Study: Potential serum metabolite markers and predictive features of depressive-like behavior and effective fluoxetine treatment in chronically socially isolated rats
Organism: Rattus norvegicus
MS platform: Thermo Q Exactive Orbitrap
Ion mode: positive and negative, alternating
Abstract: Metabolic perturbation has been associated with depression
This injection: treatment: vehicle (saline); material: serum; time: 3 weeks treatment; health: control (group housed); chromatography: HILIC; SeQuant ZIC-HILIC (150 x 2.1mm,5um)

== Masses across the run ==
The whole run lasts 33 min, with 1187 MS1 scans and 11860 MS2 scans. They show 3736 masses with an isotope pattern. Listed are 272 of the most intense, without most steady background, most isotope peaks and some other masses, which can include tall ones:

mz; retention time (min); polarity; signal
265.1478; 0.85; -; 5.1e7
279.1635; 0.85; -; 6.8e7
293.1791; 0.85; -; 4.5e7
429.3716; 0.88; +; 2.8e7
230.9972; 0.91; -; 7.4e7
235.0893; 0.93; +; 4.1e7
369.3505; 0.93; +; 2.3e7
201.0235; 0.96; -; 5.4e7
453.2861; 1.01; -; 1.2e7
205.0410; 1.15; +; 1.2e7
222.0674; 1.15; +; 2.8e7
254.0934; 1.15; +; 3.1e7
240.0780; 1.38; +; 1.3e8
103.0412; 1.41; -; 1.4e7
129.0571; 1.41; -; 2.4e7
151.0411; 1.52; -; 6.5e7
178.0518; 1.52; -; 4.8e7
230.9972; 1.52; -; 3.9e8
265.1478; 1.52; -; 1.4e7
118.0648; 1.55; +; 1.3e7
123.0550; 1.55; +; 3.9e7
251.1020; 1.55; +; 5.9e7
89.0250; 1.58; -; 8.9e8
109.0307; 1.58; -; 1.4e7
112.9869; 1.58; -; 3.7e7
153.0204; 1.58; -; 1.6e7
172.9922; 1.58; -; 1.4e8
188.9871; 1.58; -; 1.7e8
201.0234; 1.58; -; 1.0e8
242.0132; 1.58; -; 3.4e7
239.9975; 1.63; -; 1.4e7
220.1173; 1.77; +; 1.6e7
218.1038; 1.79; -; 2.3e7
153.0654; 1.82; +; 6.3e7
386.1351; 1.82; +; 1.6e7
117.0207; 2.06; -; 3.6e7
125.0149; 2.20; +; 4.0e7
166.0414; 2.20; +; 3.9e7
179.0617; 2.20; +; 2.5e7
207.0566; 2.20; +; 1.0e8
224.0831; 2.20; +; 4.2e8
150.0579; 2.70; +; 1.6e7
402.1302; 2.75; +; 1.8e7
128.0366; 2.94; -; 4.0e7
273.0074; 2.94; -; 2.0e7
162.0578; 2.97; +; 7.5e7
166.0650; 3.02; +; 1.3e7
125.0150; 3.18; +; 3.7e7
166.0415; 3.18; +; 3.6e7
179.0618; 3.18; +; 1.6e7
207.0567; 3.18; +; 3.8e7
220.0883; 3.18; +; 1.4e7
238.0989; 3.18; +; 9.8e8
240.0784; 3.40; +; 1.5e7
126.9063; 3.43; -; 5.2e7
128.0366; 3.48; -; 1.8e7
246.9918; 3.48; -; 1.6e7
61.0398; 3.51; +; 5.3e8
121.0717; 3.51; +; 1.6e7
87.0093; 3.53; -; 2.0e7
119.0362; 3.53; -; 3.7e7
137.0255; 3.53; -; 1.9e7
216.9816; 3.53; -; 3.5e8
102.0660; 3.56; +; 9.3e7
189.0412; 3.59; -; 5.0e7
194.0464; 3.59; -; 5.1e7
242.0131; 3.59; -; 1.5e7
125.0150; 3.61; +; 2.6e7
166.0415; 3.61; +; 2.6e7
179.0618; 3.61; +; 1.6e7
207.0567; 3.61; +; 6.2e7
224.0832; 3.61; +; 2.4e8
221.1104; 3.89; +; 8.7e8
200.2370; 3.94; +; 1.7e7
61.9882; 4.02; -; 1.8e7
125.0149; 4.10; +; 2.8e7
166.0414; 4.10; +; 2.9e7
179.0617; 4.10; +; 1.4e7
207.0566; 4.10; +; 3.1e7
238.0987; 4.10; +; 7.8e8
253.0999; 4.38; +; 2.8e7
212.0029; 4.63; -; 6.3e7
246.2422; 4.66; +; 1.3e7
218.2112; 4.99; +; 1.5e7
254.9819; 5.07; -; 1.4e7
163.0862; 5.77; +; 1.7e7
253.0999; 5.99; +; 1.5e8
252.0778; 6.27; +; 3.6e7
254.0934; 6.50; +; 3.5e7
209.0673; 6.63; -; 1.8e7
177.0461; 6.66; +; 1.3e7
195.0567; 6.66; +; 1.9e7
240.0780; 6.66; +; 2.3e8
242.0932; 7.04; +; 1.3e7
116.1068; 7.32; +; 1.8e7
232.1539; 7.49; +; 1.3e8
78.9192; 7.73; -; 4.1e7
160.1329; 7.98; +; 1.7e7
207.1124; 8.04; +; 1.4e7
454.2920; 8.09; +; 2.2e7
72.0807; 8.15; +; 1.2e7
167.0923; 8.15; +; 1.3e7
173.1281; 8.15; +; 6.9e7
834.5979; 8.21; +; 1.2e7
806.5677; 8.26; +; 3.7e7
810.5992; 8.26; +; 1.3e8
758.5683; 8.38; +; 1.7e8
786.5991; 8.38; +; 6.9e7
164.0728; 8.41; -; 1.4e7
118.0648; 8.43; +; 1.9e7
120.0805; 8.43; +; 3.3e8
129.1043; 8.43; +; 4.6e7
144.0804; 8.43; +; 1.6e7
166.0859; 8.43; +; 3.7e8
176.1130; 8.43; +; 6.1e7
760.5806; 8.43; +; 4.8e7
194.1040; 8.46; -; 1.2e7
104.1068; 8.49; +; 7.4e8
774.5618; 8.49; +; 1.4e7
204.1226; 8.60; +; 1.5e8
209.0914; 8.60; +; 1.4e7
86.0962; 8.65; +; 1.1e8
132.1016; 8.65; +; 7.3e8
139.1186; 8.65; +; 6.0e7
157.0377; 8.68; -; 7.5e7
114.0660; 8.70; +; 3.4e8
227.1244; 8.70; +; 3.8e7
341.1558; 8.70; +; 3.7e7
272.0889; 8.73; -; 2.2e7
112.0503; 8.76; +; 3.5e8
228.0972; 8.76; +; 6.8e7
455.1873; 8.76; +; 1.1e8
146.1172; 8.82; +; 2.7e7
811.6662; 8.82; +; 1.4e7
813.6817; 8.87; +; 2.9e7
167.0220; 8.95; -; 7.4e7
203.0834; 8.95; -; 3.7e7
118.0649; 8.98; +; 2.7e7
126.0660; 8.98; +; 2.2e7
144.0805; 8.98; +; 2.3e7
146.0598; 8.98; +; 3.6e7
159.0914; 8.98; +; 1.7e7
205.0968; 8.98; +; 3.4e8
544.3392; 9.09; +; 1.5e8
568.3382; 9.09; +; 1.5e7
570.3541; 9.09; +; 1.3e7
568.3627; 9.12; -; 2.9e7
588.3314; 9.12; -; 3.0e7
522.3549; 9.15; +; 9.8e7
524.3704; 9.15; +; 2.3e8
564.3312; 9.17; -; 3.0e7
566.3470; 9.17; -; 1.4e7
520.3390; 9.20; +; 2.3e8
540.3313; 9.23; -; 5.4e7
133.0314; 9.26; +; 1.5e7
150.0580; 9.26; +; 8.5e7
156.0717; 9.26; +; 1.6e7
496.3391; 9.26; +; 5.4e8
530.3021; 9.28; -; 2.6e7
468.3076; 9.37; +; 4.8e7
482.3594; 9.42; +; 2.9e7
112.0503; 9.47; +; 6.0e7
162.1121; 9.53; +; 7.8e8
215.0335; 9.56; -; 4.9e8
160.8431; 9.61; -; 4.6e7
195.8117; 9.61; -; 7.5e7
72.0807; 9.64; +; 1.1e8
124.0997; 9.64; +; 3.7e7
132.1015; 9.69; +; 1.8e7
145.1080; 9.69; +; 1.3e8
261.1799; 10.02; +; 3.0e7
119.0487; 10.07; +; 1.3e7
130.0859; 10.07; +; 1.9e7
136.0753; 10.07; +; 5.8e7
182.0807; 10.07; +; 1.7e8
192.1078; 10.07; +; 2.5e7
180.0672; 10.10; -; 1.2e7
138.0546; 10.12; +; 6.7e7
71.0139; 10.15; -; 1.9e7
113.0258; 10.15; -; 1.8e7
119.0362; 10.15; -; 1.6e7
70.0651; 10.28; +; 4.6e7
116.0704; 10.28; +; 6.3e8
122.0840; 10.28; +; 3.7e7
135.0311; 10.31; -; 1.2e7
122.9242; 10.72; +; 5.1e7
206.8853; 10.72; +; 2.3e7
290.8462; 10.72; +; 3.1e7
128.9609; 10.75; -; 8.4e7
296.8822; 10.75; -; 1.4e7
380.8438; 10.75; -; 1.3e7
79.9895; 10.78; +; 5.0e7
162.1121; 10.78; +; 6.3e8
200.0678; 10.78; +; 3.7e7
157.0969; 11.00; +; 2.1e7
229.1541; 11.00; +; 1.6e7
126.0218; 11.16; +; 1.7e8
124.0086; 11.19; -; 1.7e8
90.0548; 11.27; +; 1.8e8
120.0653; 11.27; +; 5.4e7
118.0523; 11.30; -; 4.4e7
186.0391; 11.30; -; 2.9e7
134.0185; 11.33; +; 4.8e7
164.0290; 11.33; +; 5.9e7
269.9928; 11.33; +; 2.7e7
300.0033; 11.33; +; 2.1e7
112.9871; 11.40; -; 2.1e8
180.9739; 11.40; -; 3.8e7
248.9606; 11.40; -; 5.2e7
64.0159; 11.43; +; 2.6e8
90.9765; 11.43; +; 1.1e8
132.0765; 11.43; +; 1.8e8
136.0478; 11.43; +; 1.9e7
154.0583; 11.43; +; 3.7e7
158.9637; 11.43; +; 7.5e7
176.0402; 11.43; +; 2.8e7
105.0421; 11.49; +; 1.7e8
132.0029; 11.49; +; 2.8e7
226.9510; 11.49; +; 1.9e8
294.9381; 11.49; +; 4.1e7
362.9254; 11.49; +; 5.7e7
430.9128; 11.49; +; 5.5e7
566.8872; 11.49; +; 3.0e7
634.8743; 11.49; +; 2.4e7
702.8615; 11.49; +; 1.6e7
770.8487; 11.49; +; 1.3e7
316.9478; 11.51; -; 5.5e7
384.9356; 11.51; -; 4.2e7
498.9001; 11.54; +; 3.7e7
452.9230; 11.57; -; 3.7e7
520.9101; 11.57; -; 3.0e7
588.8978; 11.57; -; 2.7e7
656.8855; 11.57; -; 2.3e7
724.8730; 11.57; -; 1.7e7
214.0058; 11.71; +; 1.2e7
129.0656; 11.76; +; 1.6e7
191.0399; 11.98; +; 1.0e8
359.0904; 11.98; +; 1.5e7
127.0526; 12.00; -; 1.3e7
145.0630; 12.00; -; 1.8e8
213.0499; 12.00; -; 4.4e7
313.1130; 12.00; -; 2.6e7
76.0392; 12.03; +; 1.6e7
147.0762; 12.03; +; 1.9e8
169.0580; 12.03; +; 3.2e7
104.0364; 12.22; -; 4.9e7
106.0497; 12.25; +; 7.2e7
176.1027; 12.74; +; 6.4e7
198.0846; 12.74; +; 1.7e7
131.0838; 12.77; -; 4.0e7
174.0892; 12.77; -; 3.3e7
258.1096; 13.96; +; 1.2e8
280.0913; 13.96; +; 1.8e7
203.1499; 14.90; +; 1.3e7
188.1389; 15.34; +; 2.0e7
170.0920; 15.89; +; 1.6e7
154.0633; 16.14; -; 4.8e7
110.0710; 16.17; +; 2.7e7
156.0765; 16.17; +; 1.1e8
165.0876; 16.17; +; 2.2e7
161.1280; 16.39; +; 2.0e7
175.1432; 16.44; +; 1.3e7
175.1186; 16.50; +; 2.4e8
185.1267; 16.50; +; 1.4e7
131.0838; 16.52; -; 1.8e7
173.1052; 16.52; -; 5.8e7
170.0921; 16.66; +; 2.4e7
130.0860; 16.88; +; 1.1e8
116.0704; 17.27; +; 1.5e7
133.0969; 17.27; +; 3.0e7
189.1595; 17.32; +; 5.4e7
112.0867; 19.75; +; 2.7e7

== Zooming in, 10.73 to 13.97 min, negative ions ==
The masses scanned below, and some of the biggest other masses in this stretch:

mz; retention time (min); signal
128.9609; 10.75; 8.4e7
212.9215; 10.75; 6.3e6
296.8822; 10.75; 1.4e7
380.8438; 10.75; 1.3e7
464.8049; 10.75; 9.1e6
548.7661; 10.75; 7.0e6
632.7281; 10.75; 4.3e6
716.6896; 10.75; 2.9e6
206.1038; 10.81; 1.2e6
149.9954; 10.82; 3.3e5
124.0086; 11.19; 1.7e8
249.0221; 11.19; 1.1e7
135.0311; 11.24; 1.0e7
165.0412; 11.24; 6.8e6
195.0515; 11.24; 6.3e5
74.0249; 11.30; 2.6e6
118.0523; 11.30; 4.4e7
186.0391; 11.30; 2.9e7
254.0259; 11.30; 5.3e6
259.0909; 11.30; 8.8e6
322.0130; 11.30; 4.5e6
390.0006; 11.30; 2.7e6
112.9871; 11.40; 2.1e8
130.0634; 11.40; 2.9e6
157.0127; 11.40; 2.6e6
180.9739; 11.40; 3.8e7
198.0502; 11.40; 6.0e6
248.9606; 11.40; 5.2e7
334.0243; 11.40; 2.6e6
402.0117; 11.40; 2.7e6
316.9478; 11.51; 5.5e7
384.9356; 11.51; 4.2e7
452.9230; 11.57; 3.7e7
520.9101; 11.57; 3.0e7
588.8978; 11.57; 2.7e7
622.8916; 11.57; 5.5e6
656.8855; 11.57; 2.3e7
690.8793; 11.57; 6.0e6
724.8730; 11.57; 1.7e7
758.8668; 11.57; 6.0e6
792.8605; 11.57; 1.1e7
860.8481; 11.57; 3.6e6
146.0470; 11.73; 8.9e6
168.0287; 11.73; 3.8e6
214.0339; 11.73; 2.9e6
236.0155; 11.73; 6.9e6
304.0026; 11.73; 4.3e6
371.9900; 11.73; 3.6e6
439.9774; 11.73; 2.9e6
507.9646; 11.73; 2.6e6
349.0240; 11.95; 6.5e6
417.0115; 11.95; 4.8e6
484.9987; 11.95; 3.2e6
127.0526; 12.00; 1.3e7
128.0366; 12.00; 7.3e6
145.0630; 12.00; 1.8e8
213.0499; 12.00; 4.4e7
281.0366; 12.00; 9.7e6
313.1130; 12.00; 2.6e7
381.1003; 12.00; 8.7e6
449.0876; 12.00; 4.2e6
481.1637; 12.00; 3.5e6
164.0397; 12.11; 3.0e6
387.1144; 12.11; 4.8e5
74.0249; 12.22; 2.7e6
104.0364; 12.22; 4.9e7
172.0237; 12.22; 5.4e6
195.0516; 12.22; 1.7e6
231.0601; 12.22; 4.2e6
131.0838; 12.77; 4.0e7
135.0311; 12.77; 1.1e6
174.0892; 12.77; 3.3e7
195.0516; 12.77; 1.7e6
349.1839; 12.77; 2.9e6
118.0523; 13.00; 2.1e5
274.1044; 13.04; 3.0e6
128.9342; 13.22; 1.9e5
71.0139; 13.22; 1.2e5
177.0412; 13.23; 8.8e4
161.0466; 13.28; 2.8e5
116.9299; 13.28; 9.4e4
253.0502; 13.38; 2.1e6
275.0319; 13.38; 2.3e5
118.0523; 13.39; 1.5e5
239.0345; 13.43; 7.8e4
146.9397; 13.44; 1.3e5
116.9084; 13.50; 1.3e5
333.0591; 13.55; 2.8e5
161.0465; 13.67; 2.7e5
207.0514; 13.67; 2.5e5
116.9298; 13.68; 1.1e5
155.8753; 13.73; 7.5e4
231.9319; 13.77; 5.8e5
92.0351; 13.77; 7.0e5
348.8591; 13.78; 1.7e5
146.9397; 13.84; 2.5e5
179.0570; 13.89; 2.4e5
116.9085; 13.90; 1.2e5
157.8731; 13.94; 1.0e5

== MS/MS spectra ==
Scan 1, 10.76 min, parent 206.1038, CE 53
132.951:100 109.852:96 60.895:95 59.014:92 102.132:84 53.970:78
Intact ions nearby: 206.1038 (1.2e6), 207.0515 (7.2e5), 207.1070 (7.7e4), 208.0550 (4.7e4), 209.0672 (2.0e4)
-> Best ion formula, uncertain: C8H16NO5-. A better scan would help confirm this. Some main peaks are unassigned, so the spectrum may be mixed.

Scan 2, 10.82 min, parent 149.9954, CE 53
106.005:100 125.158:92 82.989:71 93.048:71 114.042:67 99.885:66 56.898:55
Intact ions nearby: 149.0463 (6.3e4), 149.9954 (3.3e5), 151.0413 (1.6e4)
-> Likely inorganic or metal-containing ion. A better scan would help confirm this. (p = 0.78)

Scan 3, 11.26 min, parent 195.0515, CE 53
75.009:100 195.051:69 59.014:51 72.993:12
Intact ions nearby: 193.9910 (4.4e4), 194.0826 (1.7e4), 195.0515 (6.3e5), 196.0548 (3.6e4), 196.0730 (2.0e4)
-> Composition C6H11O7-; not identified further. (p = 0.92).
Assigned peaks: m/z 195.051 C6H11O7- (precursor); m/z 75.009 C2H3O3-; m/z 72.993 C2HO3-; m/z 59.014 C2H3O2-

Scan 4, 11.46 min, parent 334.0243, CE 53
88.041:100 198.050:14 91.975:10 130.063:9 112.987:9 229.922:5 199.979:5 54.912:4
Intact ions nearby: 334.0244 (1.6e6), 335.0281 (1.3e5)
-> No confident formula. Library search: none.

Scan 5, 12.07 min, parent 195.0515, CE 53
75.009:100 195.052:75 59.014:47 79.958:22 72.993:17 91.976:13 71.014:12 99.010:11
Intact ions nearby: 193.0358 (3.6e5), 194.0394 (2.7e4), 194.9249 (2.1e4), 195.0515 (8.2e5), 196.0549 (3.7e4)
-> Composition C6H11O7-; not identified further. (p = 0.92).
Assigned peaks: m/z 195.052 C6H11O7- (precursor); m/z 99.010 C4H3O3-; m/z 75.009 C2H3O3-; m/z 72.993 C2HO3-; m/z 71.014 C3H3O2-; m/z 59.014 C2H3O2-

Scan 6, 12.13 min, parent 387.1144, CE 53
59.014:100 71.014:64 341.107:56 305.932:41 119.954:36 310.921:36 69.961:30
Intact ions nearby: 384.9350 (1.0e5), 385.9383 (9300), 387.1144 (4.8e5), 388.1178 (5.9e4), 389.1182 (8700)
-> Composition C13H23O13-; not identified further.

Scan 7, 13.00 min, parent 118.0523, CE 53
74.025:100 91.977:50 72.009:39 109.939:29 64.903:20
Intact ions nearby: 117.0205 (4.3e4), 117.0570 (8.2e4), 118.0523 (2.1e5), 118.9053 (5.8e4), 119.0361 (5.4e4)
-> No confident formula. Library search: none.

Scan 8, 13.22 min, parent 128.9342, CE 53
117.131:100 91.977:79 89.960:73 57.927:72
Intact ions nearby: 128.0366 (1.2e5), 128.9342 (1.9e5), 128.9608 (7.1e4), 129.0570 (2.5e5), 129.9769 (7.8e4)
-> Likely inorganic or metal-containing ion. (p = 0.65) The spectrum may be mixed.

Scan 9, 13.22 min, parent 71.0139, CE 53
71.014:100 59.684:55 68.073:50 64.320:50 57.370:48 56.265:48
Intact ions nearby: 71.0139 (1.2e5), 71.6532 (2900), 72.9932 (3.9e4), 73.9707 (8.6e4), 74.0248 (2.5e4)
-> Best ion formula, uncertain: C3H3O2-. Another ion of the same compound would help confirm this. Some main peaks are unassigned, so the spectrum may be mixed.

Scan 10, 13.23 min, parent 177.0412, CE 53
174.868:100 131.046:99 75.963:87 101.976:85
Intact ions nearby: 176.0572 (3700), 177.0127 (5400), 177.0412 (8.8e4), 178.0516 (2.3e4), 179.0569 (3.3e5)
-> Best ion formula, uncertain: C7H5N4O2-. Some main peaks are unassigned, so the spectrum may be mixed.

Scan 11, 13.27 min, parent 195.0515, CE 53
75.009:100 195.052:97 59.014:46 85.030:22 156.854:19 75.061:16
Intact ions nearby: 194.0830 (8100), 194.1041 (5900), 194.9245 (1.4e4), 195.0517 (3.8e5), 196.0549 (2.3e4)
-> Best ion formula, uncertain: C6H11O7-. A better scan would help confirm this. (p = 0.89).
Assigned peaks: m/z 195.052 C6H11O7- (precursor); m/z 85.030 C4H5O2-; m/z 75.009 C2H3O3-; m/z 59.014 C2H3O2-

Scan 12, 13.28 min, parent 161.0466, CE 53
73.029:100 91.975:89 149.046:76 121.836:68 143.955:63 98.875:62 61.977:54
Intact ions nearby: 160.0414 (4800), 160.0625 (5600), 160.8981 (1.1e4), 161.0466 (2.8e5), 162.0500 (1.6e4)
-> Best ion formula, uncertain: C7H5N4O-. Another ion of the same compound would help confirm this. Some main peaks are unassigned, so the spectrum may be mixed.

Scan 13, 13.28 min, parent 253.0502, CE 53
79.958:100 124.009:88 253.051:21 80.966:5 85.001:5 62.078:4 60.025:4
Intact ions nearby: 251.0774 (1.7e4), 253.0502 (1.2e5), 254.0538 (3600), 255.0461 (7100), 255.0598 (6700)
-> Reads as calcium adduct ion (CaC9H13N2O4-). (p = 0.68)

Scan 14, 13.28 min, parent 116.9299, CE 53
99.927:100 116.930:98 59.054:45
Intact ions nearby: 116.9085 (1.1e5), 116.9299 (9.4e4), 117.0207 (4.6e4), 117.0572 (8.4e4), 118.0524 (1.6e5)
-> Likely inorganic or metal-containing ion. A better scan would help confirm this. (p = 0.78) The spectrum may be mixed.

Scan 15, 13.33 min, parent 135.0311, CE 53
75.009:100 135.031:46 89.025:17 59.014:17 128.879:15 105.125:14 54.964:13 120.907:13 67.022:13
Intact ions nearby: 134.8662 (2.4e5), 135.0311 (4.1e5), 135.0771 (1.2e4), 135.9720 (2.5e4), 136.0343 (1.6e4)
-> Losses from the precursor: CH2O2 to 89.025. No confident formula. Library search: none.

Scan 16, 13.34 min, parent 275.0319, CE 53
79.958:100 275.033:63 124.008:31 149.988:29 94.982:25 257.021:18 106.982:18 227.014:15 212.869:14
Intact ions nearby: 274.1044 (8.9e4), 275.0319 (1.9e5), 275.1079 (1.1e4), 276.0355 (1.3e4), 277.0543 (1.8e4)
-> Likely inorganic or metal-containing ion. (p = 0.80)

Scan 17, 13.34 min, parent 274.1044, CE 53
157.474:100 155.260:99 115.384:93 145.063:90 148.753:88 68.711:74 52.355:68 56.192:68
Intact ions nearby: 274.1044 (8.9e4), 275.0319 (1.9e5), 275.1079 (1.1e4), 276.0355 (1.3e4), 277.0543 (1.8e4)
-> Composition C10H16N3O6-; not identified further. A better scan would help confirm this. Some main peaks are unassigned, so the spectrum may be mixed.

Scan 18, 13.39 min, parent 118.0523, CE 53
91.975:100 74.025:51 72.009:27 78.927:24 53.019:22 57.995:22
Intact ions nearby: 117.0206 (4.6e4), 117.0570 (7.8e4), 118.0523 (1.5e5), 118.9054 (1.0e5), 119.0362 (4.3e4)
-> No confident formula. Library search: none.

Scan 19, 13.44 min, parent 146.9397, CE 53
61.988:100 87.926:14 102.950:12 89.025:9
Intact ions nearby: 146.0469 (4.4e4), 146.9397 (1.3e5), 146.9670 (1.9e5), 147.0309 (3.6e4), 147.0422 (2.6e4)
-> Likely inorganic or metal-containing ion. A better scan would help confirm this. (p = 0.78) The spectrum may be mixed.

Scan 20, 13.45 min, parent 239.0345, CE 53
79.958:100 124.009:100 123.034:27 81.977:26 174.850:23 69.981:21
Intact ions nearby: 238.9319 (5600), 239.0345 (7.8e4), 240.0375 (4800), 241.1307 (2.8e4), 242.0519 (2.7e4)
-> Likely inorganic or metal-containing ion. (p = 0.65)

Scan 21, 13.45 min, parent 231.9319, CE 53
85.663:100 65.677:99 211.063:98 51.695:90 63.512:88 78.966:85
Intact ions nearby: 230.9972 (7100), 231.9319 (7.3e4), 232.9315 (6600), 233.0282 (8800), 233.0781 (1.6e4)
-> Likely inorganic or metal-containing ion. A better scan would help confirm this. (p = 0.78)

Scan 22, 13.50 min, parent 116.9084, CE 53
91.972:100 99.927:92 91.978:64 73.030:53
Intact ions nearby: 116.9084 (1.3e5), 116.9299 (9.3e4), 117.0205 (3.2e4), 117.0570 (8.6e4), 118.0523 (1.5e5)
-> Likely inorganic or metal-containing ion. A better scan would help confirm this. (p = 0.78) The spectrum may be mixed.

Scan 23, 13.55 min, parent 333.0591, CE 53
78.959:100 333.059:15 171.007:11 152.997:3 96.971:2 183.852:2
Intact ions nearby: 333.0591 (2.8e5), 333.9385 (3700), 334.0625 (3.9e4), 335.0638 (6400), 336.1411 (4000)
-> C9H18O11P-; most likely C9H19O11P as [M-H]-. No structure assigned. (p = 0.97).
Assigned peaks: m/z 333.059 C9H18O11P- (precursor); m/z 171.007 C3H8O6P-; m/z 78.959 O3P-
Candidates for C9H19O11P [M-H]-, with the chance of each: Glycerylphosphoinositol, O=P(O)(OCC(O)CO)OC1C(O)C(O)C(O)C(O)C1O 0.38; O=P(O)(OCC(O)CO)OC1OC(CO)C(O)C(O)C1O 0.05; O=P(O)(OC(CO)CO)OC1C(O)C(O)C(O)C(O)C1O (in silico) 0.03; not listed 0.54

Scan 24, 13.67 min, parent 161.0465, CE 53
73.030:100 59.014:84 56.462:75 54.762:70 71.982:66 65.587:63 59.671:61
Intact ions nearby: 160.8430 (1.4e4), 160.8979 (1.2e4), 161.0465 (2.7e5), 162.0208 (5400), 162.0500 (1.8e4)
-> Best ion formula, uncertain: C7H5N4O-. Another ion of the same compound would help confirm this. Some main peaks are unassigned, so the spectrum may be mixed.

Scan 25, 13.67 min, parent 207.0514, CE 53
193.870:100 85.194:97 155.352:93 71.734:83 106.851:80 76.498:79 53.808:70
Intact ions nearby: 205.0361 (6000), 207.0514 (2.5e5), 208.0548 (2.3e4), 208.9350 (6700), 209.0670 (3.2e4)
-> Best ion formula, uncertain: C7H11O7-. A better scan would help confirm this. Some main peaks are unassigned, so the spectrum may be mixed.

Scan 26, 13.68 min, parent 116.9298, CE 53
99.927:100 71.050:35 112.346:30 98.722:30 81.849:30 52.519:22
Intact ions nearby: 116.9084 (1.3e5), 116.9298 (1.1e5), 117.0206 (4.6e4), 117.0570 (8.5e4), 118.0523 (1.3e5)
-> Likely inorganic or metal-containing ion. A better scan would help confirm this. (p = 0.78) The spectrum may be mixed.

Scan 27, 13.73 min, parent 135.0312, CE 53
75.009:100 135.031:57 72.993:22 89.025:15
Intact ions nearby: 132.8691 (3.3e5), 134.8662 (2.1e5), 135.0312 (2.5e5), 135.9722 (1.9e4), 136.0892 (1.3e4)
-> Best ion formula, uncertain: C5H3N4O-. A better scan would help confirm this.

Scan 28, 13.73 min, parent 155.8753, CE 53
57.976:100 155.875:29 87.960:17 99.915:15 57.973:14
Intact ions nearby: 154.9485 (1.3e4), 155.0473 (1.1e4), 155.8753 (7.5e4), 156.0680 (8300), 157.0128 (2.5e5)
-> Likely inorganic or metal-containing ion. (p = 0.65)

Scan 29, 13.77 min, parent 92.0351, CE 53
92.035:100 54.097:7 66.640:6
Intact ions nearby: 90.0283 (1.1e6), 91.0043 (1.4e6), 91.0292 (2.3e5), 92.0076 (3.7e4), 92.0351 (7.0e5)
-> Composition C2H6NO3-; not identified further. A better scan would help confirm this.

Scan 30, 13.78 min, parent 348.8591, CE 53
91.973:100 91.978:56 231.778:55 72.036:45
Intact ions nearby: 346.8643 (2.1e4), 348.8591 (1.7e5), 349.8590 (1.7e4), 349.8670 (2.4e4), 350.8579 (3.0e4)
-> Likely inorganic or metal-containing ion. (p = 0.65)

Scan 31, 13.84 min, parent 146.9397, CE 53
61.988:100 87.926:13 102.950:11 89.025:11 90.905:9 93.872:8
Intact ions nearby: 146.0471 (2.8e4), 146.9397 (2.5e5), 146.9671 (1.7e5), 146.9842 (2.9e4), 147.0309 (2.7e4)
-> No confident formula. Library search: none. The spectrum may be mixed.

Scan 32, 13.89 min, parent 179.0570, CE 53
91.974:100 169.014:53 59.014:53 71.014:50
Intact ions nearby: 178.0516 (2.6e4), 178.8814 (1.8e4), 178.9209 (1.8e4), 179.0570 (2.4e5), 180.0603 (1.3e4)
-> Best ion formula, uncertain: C7H7N4O2-. A better scan would help confirm this. Some main peaks are unassigned, so the spectrum may be mixed.

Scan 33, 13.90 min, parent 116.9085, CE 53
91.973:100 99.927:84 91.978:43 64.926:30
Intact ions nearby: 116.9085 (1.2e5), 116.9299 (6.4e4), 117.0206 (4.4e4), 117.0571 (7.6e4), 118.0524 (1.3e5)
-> Likely inorganic or metal-containing ion. (p = 0.80) The spectrum may be mixed.

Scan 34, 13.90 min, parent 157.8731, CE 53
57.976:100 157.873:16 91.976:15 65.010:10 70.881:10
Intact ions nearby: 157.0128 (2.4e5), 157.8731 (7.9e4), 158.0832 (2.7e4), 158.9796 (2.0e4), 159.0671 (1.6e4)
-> Likely inorganic or metal-containing ion. (p = 0.80)

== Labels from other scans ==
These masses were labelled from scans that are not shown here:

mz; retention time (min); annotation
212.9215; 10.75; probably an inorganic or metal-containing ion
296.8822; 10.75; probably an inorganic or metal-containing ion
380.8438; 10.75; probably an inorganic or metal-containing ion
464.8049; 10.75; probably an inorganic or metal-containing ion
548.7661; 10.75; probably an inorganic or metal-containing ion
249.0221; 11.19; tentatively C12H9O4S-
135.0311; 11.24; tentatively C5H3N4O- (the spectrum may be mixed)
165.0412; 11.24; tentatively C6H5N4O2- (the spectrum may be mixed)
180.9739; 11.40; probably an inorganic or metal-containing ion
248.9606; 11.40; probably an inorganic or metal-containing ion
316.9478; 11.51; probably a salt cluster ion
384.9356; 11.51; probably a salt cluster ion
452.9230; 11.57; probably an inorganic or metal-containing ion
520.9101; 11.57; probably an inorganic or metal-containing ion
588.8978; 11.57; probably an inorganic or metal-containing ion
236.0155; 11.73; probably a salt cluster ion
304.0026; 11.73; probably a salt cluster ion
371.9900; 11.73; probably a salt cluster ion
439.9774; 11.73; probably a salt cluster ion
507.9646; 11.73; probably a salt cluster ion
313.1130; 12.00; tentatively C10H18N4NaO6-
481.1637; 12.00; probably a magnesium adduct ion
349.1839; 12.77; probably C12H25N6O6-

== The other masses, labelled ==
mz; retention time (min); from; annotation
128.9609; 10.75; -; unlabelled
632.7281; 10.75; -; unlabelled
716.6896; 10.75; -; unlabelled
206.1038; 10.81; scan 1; tentatively C8H16NO5- (the spectrum may be mixed)
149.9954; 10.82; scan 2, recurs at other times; probably an inorganic or metal-containing ion (perhaps background, or a peak's tail)
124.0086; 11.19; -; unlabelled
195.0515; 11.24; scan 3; C6H11O7-
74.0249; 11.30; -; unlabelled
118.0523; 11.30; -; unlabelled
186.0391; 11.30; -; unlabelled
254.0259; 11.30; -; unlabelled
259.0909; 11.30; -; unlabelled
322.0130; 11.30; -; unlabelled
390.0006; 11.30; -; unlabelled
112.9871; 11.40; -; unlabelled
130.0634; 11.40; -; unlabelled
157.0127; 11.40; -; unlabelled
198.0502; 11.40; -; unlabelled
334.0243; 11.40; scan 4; unlabelled
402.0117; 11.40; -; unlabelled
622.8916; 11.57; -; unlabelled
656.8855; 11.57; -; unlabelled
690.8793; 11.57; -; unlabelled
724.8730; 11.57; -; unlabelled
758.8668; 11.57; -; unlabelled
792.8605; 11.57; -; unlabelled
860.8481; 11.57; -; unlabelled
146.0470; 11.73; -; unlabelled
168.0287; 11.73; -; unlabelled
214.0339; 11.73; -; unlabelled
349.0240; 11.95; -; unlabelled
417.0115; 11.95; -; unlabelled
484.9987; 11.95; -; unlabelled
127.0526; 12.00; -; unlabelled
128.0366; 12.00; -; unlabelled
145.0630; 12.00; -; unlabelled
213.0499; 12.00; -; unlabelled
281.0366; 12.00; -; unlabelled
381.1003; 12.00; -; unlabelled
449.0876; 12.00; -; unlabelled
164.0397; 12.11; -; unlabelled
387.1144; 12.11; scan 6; probably C13H23O13-
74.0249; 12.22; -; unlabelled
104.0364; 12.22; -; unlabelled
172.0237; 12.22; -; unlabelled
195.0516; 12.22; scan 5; C6H11O7-
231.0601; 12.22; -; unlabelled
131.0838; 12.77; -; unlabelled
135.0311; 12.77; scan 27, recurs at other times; tentatively C5H3N4O- (perhaps background, or a peak's tail)
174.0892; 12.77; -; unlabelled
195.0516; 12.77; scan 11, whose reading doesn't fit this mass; unlabelled
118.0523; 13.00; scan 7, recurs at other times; unlabelled (perhaps background, or a peak's tail)
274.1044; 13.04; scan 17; probably C10H16N3O6- (the spectrum may be mixed)
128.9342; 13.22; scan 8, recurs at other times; probably an inorganic or metal-containing ion (perhaps background, or a peak's tail)
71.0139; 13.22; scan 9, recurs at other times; tentatively C3H3O2- (the spectrum may be mixed) (perhaps background, or a peak's tail)
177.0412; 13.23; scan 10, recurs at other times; tentatively C7H5N4O2- (the spectrum may be mixed) (perhaps background, or a peak's tail)
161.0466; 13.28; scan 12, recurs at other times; tentatively C7H5N4O- (the spectrum may be mixed) (perhaps background, or a peak's tail)
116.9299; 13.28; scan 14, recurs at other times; probably an inorganic or metal-containing ion (perhaps background, or a peak's tail)
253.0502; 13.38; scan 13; probably a calcium adduct ion
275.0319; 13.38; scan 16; probably an inorganic or metal-containing ion
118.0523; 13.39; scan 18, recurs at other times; unlabelled (perhaps background, or a peak's tail)
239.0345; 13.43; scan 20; probably an inorganic or metal-containing ion
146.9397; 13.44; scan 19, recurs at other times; probably an inorganic or metal-containing ion (perhaps background, or a peak's tail)
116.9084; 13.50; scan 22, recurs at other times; probably an inorganic or metal-containing ion (perhaps background, or a peak's tail)
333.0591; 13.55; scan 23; probably C9H19O11P [M-H]-
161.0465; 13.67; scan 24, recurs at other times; tentatively C7H5N4O- (the spectrum may be mixed) (perhaps background, or a peak's tail)
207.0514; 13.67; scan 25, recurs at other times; tentatively C7H11O7- (the spectrum may be mixed) (perhaps background, or a peak's tail)
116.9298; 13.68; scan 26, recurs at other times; probably an inorganic or metal-containing ion (perhaps background, or a peak's tail)
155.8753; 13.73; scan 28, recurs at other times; probably an inorganic or metal-containing ion (perhaps background, or a peak's tail)
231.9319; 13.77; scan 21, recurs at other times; probably an inorganic or metal-containing ion (perhaps background, or a peak's tail)
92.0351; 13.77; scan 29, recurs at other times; probably C2H6NO3- (perhaps background, or a peak's tail)
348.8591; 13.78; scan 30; probably an inorganic or metal-containing ion
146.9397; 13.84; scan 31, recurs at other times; unlabelled (perhaps background, or a peak's tail)
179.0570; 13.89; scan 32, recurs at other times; tentatively C7H7N4O2- (the spectrum may be mixed) (perhaps background, or a peak's tail)
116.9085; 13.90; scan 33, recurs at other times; probably an inorganic or metal-containing ion (perhaps background, or a peak's tail)
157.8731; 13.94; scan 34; probably an inorganic or metal-containing ion